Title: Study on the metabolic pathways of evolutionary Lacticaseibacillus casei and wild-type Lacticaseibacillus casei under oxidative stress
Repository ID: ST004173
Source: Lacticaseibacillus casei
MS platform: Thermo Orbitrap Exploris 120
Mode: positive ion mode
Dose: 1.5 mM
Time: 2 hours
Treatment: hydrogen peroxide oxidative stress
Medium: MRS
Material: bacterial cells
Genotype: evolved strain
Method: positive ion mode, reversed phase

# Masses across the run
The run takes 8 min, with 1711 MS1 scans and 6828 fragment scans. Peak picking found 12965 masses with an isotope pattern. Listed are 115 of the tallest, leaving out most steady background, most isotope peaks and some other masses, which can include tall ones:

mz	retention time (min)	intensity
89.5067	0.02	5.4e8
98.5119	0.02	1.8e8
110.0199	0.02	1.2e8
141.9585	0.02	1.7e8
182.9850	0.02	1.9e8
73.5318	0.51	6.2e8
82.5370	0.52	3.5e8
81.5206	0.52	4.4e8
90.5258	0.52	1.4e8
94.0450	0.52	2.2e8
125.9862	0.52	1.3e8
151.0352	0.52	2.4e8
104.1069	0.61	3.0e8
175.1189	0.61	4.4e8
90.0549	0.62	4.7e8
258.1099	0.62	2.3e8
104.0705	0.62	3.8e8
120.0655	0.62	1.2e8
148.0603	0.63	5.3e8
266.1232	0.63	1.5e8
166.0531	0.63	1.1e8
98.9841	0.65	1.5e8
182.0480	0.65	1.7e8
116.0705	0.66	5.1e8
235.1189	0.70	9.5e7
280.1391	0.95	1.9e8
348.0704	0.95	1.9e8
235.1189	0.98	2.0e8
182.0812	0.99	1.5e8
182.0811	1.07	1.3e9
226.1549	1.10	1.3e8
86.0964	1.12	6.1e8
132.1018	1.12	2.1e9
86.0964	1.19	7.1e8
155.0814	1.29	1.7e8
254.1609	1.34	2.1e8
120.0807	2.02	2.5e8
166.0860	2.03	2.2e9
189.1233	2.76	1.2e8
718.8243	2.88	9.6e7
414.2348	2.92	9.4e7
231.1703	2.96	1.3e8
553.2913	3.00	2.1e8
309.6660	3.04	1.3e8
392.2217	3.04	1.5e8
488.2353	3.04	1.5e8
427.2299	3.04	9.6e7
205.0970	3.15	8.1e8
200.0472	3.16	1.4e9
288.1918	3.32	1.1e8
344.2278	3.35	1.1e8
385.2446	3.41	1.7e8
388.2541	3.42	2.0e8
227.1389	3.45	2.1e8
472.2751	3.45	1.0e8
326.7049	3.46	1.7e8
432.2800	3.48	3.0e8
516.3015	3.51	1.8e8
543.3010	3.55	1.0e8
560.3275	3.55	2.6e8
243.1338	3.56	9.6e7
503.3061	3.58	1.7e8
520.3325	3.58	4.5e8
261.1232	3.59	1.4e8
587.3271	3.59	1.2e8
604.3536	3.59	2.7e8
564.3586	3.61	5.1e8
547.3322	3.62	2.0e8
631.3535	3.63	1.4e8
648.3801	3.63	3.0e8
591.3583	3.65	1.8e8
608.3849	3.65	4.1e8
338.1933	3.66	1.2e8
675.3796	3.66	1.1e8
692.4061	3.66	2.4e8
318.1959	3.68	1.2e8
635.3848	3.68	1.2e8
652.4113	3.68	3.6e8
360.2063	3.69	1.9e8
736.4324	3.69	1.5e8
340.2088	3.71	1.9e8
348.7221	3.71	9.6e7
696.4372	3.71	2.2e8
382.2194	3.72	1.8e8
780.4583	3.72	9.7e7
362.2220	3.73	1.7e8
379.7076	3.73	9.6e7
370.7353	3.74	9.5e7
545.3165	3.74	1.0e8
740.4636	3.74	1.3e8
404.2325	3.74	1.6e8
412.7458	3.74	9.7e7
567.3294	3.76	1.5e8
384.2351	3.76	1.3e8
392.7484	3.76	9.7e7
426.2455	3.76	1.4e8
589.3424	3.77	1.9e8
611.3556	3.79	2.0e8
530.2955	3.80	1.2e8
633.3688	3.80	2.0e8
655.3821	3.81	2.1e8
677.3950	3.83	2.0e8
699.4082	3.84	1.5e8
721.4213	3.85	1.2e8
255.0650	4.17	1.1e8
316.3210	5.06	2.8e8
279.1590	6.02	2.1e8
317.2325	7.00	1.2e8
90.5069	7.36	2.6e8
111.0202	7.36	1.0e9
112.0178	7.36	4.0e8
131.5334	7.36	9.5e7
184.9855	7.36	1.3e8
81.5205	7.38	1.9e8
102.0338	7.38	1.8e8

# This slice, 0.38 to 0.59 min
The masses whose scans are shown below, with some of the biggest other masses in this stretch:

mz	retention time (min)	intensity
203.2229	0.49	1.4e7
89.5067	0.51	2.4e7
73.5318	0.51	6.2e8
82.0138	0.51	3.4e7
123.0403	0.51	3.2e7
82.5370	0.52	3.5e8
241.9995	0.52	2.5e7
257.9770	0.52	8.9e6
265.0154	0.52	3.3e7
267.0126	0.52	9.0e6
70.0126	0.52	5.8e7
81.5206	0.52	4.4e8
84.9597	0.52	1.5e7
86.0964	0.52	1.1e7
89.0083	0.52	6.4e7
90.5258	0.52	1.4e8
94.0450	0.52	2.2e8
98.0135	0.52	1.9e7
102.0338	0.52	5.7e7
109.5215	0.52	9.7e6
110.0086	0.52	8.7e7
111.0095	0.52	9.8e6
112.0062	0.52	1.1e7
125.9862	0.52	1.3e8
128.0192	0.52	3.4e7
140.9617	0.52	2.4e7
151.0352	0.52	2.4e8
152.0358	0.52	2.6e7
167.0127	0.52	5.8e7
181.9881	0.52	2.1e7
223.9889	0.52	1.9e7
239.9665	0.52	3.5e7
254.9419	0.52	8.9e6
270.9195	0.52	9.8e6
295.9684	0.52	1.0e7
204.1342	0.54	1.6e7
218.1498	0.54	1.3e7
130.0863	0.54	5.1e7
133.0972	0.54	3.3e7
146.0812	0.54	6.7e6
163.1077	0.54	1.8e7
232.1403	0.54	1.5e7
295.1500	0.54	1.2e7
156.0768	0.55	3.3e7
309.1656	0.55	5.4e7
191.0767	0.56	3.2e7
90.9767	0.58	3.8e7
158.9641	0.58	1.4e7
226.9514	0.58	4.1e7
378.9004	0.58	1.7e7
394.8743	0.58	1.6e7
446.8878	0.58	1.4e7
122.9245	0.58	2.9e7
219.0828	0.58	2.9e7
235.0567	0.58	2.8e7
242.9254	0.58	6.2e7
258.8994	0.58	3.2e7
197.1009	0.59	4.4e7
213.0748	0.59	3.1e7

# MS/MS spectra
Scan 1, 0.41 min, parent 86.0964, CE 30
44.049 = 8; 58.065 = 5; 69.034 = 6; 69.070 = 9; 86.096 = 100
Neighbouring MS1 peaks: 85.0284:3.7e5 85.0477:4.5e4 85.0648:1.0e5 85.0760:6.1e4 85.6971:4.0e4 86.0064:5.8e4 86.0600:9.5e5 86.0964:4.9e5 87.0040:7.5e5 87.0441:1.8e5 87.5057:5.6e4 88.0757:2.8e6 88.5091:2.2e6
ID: The ion is C5H12N+.
Assigned peaks: 44.049 C2H6N+ loss of C3H6 | 58.065 C3H8N+ loss of C2H4 | 69.070 C5H9+ loss of NH3 | 86.096 C5H12N+ precursor
Chance of each structure for C5H11N [M+H]+: 2-ethyl-3-methylaziridine, CCC1NC1C, p=42% | Piperidine, C1CCNCC1, p=10% | 3-methylbut-1-en-1-amine, CC(C)C=CN, p=5% | none of these, p=43%

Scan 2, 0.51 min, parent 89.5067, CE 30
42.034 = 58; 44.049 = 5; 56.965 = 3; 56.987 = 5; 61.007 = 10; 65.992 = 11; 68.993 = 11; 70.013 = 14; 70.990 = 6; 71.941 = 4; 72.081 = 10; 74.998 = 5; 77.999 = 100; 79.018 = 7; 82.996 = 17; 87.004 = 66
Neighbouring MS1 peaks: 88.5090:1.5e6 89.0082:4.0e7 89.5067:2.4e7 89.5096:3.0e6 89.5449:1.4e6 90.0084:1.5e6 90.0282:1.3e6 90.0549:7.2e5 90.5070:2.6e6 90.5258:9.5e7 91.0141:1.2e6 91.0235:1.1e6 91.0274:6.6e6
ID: No annotation. The spectrum may be mixed.

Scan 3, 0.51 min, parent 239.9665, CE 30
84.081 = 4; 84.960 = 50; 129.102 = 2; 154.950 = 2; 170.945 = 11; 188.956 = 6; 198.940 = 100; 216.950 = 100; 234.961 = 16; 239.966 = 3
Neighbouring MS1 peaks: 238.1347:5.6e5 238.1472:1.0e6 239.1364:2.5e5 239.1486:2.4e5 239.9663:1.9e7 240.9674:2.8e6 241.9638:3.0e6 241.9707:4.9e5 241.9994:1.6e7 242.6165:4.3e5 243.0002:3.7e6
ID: Likely inorganic or metal-containing ion.

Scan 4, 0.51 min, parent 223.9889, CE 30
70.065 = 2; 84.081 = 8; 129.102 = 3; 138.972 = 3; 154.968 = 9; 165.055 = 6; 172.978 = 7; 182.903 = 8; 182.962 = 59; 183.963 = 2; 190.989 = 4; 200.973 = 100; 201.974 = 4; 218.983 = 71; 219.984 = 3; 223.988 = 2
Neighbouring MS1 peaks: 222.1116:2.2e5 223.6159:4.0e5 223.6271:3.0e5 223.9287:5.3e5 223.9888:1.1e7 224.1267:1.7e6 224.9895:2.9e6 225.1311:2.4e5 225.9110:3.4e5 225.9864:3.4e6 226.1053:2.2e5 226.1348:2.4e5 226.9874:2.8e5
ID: Likely inorganic or metal-containing ion.

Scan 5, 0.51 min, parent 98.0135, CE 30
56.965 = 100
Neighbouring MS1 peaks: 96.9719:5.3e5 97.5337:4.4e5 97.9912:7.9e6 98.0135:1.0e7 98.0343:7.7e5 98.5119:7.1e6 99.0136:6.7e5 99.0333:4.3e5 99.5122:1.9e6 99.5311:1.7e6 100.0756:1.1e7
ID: Likely inorganic or metal-containing ion. The spectrum may be mixed.

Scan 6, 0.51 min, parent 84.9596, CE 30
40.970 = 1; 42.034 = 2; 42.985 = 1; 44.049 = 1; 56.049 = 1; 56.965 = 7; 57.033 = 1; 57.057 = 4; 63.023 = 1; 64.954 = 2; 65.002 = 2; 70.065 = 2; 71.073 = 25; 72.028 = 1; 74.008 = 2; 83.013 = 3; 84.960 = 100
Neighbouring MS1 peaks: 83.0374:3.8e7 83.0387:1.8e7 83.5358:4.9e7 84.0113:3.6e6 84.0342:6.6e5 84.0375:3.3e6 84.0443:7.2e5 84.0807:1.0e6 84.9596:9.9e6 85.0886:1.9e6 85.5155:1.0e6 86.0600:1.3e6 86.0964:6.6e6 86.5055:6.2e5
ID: Precursor loses CO to 56.965.

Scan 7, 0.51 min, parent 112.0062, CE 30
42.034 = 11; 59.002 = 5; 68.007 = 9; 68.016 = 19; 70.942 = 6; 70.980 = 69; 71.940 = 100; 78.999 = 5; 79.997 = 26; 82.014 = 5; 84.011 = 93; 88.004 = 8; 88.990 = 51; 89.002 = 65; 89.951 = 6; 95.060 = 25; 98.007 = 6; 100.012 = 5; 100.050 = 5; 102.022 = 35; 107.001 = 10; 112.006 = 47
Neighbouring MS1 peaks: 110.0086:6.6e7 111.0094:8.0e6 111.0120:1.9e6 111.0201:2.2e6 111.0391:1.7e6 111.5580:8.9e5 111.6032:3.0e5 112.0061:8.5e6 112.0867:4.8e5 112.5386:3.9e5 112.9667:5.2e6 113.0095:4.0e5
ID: Precursor loses CO to 84.011, CO2 to 68.016.

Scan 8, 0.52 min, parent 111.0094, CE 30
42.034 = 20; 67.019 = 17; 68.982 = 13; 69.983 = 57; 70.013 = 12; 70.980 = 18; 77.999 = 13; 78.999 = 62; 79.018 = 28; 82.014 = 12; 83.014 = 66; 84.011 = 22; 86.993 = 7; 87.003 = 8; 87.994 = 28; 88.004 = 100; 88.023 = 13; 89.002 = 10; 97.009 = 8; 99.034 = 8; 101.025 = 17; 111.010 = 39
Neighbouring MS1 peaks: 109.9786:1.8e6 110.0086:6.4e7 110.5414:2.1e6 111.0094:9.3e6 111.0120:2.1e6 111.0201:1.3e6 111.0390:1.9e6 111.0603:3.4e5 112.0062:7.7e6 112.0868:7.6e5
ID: Precursor loses CO to 83.014, CO2 to 67.019. By mass alone: 79.018 C5H3O+.

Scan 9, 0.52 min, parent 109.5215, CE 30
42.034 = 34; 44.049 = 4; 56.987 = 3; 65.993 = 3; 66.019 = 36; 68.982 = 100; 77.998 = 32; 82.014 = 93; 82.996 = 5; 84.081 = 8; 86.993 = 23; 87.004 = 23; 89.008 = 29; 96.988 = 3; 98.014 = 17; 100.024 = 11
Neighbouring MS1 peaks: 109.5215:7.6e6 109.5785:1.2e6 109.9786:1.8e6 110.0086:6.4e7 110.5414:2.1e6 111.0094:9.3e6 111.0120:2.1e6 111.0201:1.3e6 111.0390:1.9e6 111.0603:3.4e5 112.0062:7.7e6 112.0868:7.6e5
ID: Not annotated. The spectrum may be mixed.

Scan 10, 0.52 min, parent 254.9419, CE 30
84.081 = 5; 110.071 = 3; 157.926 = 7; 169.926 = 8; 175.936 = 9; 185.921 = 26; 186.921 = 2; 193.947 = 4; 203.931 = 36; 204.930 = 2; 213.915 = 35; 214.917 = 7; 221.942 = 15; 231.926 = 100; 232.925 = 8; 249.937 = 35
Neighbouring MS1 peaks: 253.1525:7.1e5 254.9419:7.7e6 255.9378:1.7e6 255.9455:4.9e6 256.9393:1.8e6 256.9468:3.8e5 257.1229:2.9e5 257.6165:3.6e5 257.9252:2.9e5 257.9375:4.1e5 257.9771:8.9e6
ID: Likely inorganic or metal-containing ion.

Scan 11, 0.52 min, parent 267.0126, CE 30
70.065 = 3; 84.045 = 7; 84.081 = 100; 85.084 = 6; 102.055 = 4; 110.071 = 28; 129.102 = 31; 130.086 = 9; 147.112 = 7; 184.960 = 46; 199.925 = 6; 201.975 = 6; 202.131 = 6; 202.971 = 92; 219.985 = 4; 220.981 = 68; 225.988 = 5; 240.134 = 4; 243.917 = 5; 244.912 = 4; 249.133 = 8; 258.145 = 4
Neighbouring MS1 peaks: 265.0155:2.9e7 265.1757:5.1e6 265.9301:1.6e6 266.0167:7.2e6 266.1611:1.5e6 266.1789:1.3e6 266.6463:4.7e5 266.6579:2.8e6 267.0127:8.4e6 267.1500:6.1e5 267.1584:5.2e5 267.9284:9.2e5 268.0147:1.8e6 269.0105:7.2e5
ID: Unassigned.

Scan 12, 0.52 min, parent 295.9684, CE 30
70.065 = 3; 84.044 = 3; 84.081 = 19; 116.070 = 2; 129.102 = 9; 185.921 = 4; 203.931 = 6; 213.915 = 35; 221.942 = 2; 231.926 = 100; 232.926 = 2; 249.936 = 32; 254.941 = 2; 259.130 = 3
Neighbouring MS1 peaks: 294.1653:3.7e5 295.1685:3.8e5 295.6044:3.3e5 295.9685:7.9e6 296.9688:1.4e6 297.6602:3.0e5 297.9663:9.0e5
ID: Likely inorganic or metal-containing ion.

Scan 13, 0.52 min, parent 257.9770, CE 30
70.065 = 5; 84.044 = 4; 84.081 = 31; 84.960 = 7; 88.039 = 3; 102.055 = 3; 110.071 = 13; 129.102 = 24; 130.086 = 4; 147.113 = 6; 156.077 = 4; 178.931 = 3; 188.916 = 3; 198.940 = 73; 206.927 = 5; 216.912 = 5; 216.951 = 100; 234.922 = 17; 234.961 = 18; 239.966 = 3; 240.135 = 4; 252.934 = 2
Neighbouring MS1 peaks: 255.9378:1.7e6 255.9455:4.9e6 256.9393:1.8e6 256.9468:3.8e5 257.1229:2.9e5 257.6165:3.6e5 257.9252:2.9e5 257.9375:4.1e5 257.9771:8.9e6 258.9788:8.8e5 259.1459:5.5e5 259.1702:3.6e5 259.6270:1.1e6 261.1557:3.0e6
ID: No annotation.

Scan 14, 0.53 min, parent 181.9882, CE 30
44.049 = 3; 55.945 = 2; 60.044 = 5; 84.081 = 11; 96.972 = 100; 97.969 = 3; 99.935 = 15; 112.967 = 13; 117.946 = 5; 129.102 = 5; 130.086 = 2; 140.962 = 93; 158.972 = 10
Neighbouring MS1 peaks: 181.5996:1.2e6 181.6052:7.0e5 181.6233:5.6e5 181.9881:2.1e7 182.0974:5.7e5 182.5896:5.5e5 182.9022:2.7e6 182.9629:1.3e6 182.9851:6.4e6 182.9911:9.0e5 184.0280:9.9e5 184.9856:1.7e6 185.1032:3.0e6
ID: Likely inorganic or metal-containing ion.

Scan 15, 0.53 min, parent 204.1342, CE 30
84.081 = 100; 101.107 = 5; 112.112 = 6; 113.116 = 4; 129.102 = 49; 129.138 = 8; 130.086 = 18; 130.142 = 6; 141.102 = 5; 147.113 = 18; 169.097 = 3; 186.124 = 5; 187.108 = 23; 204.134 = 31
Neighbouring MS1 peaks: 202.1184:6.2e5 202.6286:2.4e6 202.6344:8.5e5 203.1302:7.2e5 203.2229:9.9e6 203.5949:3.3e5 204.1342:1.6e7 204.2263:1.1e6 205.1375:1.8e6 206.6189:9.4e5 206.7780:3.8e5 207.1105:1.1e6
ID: [M+H]+ of C8H17N3O3; a weak lead is GK dipeptide, NCCCCC(NC(=O)CN)C(=O)O or something close to it. Class: Carboxylic acids and derivatives.
Assigned peaks: 84.081 C5H10N+ loss of C3H8N2O3 | 101.107 C5H13N2+ loss of C3H5NO3 | 112.112 C7H14N+ loss of CH4N2O3 | 129.102 C6H13N2O+ loss of C2H5NO2 | 129.138 C7H17N2+ loss of CHNO3 | 130.086 C6H12NO2+ loss of C2H6N2O | 141.102 C7H13N2O+ loss of CH5NO2 | 147.113 C6H15N2O2+ loss of C2H3NO | 186.124 C8H16N3O2+ loss of H2O | 187.108 C8H15N2O3+ loss of NH3 | 204.134 C8H18N3O3+ precursor

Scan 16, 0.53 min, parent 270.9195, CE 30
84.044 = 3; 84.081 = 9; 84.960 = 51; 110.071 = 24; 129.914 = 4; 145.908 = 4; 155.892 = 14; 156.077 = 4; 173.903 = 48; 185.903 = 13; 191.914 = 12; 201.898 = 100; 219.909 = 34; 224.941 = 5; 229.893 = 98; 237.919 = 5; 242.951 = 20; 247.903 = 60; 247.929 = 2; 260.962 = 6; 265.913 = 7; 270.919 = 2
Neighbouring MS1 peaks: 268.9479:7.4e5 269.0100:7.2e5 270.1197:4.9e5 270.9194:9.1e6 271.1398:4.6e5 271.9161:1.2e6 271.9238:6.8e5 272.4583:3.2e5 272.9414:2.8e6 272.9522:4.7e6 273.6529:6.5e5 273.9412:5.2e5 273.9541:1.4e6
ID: Likely inorganic or metal-containing ion.

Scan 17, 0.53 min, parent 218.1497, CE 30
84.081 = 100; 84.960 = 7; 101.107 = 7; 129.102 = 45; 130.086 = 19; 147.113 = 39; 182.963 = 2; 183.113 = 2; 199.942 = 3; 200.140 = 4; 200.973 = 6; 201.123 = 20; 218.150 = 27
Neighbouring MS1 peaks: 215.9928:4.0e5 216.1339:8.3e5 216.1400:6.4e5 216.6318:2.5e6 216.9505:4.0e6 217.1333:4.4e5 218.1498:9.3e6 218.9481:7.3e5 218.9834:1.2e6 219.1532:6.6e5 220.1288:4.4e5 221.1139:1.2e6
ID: The ion is C9H20N3O3+.
Assigned peaks: 84.081 C5H10N+ loss of C4H10N2O3 | 101.107 C5H13N2+ loss of C4H7NO3 | 129.102 C6H13N2O+ loss of C3H7NO2 | 130.086 C6H12NO2+ loss of C3H8N2O | 147.113 C6H15N2O2+ loss of C3H5NO | 201.123 C9H17N2O3+ loss of NH3 | 218.150 C9H20N3O3+ precursor

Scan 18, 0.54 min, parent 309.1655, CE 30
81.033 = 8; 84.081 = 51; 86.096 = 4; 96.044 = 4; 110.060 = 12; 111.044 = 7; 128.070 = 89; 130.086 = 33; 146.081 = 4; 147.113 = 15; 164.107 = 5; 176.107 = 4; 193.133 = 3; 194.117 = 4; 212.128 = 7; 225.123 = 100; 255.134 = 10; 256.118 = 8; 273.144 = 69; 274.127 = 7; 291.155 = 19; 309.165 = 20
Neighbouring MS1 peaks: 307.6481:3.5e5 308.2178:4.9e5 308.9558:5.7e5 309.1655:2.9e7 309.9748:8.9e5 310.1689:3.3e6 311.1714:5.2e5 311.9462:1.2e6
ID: [M+H]+ of fructosyl-lysine (C12H24N2O7); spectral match. OC(C(=O)CNCCCCC(N)C(=O)O)C(O)C(O)CO.
Assigned peaks: 81.033 C5H5O+ | 84.081 C5H10N+ | 86.096 C5H12N+ | 96.044 C5H6NO+ | 110.060 C6H8NO+ | 111.044 C6H7O2+ | 128.070 C6H10NO2+ loss of C6H15NO5 | 130.086 C6H12NO2+ loss of C6H13NO5 | 146.081 C6H12NO3+ loss of C6H13NO4 | 147.113 C6H15N2O2+ loss of C6H10O5 | 164.107 C10H14NO+ | 176.107 C11H14NO+ | 193.133 C11H17N2O+ | 194.117 C11H16NO2+ | 212.128 C11H18NO3+ | 225.123 C11H17N2O3+ | 255.134 C12H19N2O4+ loss of 3 H2O | 256.118 C12H18NO5+ loss of 2 H2O + NH3 | 273.144 C12H21N2O5+ loss of 2 H2O | 291.155 C12H23N2O6+ loss of H2O | 309.165 C12H25N2O7+ precursor

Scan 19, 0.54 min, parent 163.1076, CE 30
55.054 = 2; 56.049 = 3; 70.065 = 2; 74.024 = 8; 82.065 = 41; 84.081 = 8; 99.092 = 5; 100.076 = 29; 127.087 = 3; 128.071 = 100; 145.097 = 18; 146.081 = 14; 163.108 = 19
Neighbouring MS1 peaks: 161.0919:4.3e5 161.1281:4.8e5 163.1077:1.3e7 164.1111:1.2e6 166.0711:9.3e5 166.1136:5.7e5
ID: 5-hydroxylysine, C6H14N2O3, [M+H]+, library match (level 2). SMILES NCC(O)CCC(N)C(=O)O.
Assigned peaks: 55.054 C4H7+ loss of C2H8N2O3 | 56.049 C3H6N+ loss of C3H9NO3 | 74.024 C2H4NO2+ loss of C4H11NO | 82.065 C5H8N+ | 84.081 C5H10N+ loss of CH5NO3 | 99.092 C5H11N2+ loss of CH2O2 + H2O | 100.076 C5H10NO+ loss of CH5NO2 | 127.087 C6H11N2O+ loss of 2 H2O | 128.071 C6H10NO2+ loss of H2O + NH3 | 145.097 C6H13N2O2+ loss of H2O | 146.081 C6H12NO3+ loss of NH3 | 163.108 C6H15N2O3+ precursor

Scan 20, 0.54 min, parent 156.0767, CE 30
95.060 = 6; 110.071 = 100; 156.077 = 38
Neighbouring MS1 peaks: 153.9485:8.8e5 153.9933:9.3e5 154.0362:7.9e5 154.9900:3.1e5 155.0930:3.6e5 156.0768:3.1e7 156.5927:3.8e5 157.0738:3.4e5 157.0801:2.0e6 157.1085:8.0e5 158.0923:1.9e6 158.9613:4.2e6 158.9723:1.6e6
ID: The ion is C6H10N3O2+. Class: Carboxylic acids and derivatives. May be an in-source fragment.
Assigned peaks: 95.060 C5H7N2+ loss of CH3NO2 | 110.071 C5H8N3+ loss of CH2O2 | 156.077 C6H10N3O2+ precursor

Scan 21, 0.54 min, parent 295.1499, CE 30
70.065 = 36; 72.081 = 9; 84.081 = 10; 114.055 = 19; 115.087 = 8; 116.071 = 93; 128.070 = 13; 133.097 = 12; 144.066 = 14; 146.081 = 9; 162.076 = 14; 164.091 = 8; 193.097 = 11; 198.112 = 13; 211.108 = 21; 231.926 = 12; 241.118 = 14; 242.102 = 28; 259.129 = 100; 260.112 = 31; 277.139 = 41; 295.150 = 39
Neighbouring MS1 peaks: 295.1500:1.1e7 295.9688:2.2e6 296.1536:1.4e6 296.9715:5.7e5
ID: Ion C11H23N2O7+, likely [M+H]+ of C11H22N2O7; structure open.
Assigned peaks: 70.065 C4H8N+ | 72.081 C4H10N+ | 84.081 C5H10N+ | 114.055 C5H8NO2+ loss of C6H15NO5 | 115.087 C5H11N2O+ loss of C6H12O6 | 116.071 C5H10NO2+ loss of C6H13NO5 | 128.070 C6H10NO2+ loss of C5H13NO5 | 133.097 C5H13N2O2+ loss of C6H10O5 | 144.066 C6H10NO3+ loss of C5H13NO4 | 146.081 C6H12NO3+ loss of C5H11NO4 | 162.076 C6H12NO4+ loss of C5H11NO3 | 164.091 C6H14NO4+ loss of C5H9NO3 | 193.097 C10H13N2O2+ | 198.112 C10H16NO3+ | 211.108 C10H15N2O3+ | 241.118 C11H17N2O4+ loss of 3 H2O | 242.102 C11H16NO5+ loss of 2 H2O + NH3 | 259.129 C11H19N2O5+ loss of 2 H2O | 260.112 C11H18NO6+ loss of H2O + NH3 | 277.139 C11H21N2O6+ loss of H2O | 295.150 C11H23N2O7+ precursor
Chance of each structure for C11H22N2O7 [M+H]+: NCCCC(NCC(=O)C(O)C(O)C(O)CO)C(=O)O, p=15% | NC(CCCNCC(=O)C(O)C(O)C(O)CO)C(=O)O (in silico), p=12% | NC(CCCNCC1(O)OCC(O)C(O)C1O)C(=O)O, p=4% | none of these, p=69%

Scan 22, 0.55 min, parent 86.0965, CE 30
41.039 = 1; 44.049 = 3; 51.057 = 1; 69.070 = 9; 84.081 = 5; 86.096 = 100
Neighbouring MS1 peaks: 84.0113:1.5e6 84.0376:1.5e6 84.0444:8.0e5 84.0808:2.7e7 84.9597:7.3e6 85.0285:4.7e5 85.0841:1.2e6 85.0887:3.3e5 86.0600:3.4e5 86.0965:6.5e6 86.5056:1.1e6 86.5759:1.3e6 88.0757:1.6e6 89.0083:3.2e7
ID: The ion is C5H12N+. May be an in-source fragment.
Assigned peaks: 41.039 C3H5+ loss of C2H7N | 44.049 C2H6N+ loss of C3H6 | 69.070 C5H9+ loss of NH3 | 86.096 C5H12N+ precursor

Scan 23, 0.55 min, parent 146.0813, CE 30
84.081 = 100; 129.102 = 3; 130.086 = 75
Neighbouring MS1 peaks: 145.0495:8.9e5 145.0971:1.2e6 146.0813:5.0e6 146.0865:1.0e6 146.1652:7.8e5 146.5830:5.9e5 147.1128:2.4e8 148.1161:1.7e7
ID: Comes out with scan 19, and together they fit one molecule, C6H14N2O3, as [M+H]+ there and [M+H-NH3]+ here. So this ion is probably C6H12NO3+.
Assigned peaks: 84.081 C5H10N+ loss of CH2O3

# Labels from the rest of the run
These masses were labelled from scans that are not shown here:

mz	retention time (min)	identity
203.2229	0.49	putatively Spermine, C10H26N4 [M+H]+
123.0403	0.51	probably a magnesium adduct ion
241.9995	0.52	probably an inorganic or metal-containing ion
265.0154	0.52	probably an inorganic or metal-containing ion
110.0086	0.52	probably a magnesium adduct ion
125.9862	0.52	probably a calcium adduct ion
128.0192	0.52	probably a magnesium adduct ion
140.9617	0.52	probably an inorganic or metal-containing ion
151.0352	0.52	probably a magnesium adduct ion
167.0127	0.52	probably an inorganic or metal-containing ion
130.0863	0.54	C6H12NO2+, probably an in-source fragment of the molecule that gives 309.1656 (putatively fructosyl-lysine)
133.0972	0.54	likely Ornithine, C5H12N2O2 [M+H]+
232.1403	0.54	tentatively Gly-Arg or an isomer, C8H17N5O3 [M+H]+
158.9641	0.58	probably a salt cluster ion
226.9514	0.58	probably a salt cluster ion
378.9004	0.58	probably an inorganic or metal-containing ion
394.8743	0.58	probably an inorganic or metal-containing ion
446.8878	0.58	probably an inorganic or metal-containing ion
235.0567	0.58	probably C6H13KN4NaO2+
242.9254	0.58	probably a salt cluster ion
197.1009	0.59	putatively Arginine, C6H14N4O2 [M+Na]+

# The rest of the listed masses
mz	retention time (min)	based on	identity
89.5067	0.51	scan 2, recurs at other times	unknown (perhaps background, or a peak's tail)
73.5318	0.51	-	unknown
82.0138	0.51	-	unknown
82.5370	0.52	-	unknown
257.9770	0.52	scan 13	unknown
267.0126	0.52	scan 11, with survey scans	probably an isotope peak of 265.0154
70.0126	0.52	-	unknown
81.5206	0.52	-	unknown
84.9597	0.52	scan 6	unknown
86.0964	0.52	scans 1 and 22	C5H12N+
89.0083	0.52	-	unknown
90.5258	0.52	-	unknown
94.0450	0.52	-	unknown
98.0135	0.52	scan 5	probably an inorganic or metal-containing ion
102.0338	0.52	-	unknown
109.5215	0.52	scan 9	unknown
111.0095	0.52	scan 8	unknown
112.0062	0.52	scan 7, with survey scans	probably an isotope peak of 110.0086
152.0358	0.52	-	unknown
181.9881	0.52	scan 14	probably an inorganic or metal-containing ion
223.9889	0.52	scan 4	probably an inorganic or metal-containing ion
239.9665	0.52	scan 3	probably an inorganic or metal-containing ion
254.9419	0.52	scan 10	probably an inorganic or metal-containing ion
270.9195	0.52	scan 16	probably an inorganic or metal-containing ion
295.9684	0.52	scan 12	probably an inorganic or metal-containing ion
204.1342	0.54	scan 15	tentatively GK dipeptide or an isomer, C8H17N3O3 [M+H]+
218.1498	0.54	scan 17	C9H20N3O3+
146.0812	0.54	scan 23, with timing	probably [M+H-NH3]+ of the molecule that gives 163.1077 (putatively 5-hydroxylysine)
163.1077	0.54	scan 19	putatively 5-hydroxylysine, C6H14N2O3 [M+H]+
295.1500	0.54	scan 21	probably C11H22N2O7 [M+H]+
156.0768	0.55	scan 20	C6H10N3O2+
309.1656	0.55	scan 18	putatively fructosyl-lysine, C12H24N2O7 [M+H]+
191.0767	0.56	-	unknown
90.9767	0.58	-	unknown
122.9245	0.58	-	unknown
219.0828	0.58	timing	probably [M+2Na-H]+ of the molecule that gives 197.1009 (putatively Arginine)
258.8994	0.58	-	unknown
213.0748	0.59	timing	probably [M+K]+ of the molecule that gives 197.1009 (putatively Arginine)

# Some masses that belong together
- At 0.54 min, 2 masses probably come from one molecule, putatively 5-hydroxylysine (C6H14N2O3): 163.1077 [M+H]+ and 146.0812 [M+H-NH3]+.
- At 0.55 min, 2 masses probably come from one molecule, putatively fructosyl-lysine (C12H24N2O7): 309.1656 [M+H]+ and 130.0863 fragment.
- At 0.59 min, 3 masses probably come from one molecule, putatively Arginine (C6H14N4O2): 197.1009 [M+Na]+, 213.0748 [M+K]+ and 219.0828 [M+2Na-H]+.